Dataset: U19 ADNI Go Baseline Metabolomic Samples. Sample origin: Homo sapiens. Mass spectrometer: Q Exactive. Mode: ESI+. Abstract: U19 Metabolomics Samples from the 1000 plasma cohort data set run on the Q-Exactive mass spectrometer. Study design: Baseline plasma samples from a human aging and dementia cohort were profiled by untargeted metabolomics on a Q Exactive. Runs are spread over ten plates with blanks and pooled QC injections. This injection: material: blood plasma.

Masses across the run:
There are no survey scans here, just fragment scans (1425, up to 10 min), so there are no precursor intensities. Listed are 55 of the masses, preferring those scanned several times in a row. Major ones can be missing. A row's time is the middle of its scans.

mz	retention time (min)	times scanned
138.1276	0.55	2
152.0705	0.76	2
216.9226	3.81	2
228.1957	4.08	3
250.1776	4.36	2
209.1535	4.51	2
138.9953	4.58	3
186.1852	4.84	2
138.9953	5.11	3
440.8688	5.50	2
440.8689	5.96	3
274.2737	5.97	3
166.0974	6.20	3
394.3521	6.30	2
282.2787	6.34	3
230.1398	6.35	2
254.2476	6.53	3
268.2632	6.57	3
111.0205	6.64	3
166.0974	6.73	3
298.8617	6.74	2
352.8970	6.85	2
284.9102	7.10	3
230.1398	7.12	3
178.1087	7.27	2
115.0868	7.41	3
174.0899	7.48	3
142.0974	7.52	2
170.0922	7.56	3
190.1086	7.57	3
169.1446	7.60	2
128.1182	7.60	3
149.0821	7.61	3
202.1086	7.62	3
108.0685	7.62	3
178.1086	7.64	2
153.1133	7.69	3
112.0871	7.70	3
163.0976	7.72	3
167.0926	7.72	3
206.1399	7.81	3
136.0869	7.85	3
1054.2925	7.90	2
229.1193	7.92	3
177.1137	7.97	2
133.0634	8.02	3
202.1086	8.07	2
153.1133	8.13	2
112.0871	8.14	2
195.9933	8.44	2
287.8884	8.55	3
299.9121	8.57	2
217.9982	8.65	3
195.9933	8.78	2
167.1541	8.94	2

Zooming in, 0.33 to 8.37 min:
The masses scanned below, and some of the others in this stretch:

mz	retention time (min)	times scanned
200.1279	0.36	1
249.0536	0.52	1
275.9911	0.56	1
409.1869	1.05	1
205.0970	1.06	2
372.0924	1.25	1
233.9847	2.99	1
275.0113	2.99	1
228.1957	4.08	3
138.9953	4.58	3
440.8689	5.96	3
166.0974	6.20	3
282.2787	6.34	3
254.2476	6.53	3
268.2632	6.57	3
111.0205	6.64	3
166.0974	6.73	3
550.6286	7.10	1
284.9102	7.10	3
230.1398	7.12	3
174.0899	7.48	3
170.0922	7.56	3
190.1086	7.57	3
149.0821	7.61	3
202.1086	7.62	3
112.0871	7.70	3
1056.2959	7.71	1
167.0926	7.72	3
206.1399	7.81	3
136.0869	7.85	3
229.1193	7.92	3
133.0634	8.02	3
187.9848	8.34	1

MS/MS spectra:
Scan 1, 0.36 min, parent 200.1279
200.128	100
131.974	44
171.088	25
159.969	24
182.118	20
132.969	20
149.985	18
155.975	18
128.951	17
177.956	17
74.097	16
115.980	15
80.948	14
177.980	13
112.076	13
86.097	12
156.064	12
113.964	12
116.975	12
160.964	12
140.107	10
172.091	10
Tentative composition C10H18NO3+. Much of the strong signal is not assigned to this ion.

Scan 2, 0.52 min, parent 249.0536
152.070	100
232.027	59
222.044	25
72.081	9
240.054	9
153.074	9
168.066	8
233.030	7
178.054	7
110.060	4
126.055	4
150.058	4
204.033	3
Best structure, with high confidence: Paracetamol sulfate, CC(=O)Nc1ccc(OS(=O)(=O)O)cc1 (C8H9NO5S, [M+NH4]+). Estimated probability 0.91. Likely class: Organic sulfuric acids and derivatives.
Fragment ions: 232.027 = C8H10NO5S+ | 222.044 = C7H12NO5S+ | 178.054 = C6H12NO3S+ | 168.066 = C8H10NO3+ | 152.070 = C8H10NO2+ | 110.060 = C6H8NO+ | 72.081 = C4H10N+
Candidates for C8H9NO5S [M+NH4]+, with the chance of each: 0.91 Paracetamol sulfate, CC(=O)Nc1ccc(OS(=O)(=O)O)cc1 | 0.09 none of these

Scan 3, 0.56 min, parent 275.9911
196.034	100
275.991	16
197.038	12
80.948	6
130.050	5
Comes out with scan 2, and together they fit one molecule, C8H9NO5S, as [M+NH4]+ there and [M+2Na-H]+ here. From this scan alone: Mass differences fit SO3 to 196.034.

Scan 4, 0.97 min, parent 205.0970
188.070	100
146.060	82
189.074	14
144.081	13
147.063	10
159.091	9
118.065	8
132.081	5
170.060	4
Level 2: Tryptophan | C11H12N2O2 | [M+H]+ | NC(Cc1c[nH]c2ccccc12)C(=O)O The spectrum does not separate it from O=C(O)CNCc1c[nH]c2ccccc12. Compound class: Organoheterocyclic compounds / Indoles and derivatives.
Fragment ions: 188.070 = C11H10NO2+ | 170.060 = C11H8NO+ | 159.091 = C10H11N2+ | 146.060 = C9H8NO+ | 144.081 = C10H10N+ | 132.081 = C9H10N+ | 118.065 = C8H8N+

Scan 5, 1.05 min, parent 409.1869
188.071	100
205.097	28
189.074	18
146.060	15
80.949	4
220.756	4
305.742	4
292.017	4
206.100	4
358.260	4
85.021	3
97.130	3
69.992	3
Elutes with scan 4, and together they fit one molecule, C11H12N2O2, as [M+H]+ there and [2M+H]+ here. Likely Tryptophan, NC(Cc1c[nH]c2ccccc12)C(=O)O (C11H12N2O2, [2M+H]+). Estimated probability 0.77. Likely class: Indoles and derivatives. This ion alone may not settle the call.
Fragment ions: 205.097 = C11H13N2O2+ | 188.071 = C11H10NO2+ | 146.060 = C9H8NO+

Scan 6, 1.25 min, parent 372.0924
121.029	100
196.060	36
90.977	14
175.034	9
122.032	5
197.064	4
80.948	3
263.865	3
Tentative composition C15H18NO10+. This ion alone may not settle the call. Estimated probability 0.72.
Fragment ions: 196.060 = C9H10NO4+ | 121.029 = C7H5O2+

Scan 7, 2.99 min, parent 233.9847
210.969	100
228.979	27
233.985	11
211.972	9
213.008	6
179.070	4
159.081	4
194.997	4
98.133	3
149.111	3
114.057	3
Reads as inorganic or metal-containing ion. Estimated probability 0.80.

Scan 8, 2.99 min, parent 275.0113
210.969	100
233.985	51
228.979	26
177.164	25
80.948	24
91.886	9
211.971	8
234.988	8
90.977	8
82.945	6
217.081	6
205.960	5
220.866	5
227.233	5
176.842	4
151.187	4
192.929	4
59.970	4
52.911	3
Reads as inorganic or metal-containing ion. Estimated probability 0.80.

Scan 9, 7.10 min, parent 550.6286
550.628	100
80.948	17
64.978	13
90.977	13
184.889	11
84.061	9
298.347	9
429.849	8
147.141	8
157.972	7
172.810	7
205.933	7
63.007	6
Reads as inorganic or metal-containing ion. Estimated probability 0.65.

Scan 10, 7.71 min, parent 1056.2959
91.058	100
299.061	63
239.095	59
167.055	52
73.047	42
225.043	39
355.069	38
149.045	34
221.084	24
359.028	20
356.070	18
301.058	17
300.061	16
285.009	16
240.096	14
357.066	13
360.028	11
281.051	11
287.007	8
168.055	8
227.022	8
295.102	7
Low-mass fragments fit 149.045 C5H9O5+.

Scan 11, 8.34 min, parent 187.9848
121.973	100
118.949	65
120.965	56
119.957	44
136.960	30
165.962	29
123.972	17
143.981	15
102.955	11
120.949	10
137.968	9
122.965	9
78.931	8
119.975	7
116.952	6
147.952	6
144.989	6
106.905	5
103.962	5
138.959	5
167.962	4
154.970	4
Reads as inorganic or metal-containing ion. Estimated probability 0.80.

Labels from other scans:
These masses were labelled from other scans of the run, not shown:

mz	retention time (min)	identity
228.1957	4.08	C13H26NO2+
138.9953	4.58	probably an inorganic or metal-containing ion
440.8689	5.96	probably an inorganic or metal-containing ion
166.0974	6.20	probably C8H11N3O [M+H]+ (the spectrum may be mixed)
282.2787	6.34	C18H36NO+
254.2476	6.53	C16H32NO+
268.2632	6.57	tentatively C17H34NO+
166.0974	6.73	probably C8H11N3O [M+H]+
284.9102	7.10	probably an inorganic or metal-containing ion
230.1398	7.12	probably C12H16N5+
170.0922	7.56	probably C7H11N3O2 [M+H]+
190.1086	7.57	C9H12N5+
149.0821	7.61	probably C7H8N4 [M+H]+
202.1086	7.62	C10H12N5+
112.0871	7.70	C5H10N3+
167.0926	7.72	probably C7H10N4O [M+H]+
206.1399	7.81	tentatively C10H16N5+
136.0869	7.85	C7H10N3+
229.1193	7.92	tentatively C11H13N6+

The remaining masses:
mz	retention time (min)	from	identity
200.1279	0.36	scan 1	tentatively C10H18NO3+ (the spectrum may be mixed)
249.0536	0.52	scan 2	Paracetamol sulfate, C8H9NO5S [M+NH4]+
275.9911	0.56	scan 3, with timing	probably [M+2Na-H]+ of the molecule that gives 249.0536 (Paracetamol sulfate)
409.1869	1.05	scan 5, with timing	probably [2M+H]+ of the molecule that gives 205.0970 (putatively Tryptophan or an isomer)
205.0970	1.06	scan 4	putatively Tryptophan or an isomer, C11H12N2O2 [M+H]+
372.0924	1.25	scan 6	tentatively C15H18NO10+
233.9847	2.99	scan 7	probably an inorganic or metal-containing ion
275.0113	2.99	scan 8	probably an inorganic or metal-containing ion
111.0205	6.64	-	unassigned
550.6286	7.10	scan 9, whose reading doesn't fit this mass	unassigned
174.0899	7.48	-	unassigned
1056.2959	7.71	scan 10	unassigned
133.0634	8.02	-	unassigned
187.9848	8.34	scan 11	probably an inorganic or metal-containing ion

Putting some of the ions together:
- At 0.52 min, 2 masses probably come from one molecule, Paracetamol sulfate (C8H9NO5S): 249.0536 [M+NH4]+ and 275.9911 [M+2Na-H]+.
- At 1.06 min, 2 masses probably come from one molecule, putatively Tryptophan or an isomer (C11H12N2O2): 205.0970 [M+H]+ and 409.1869 [2M+H]+.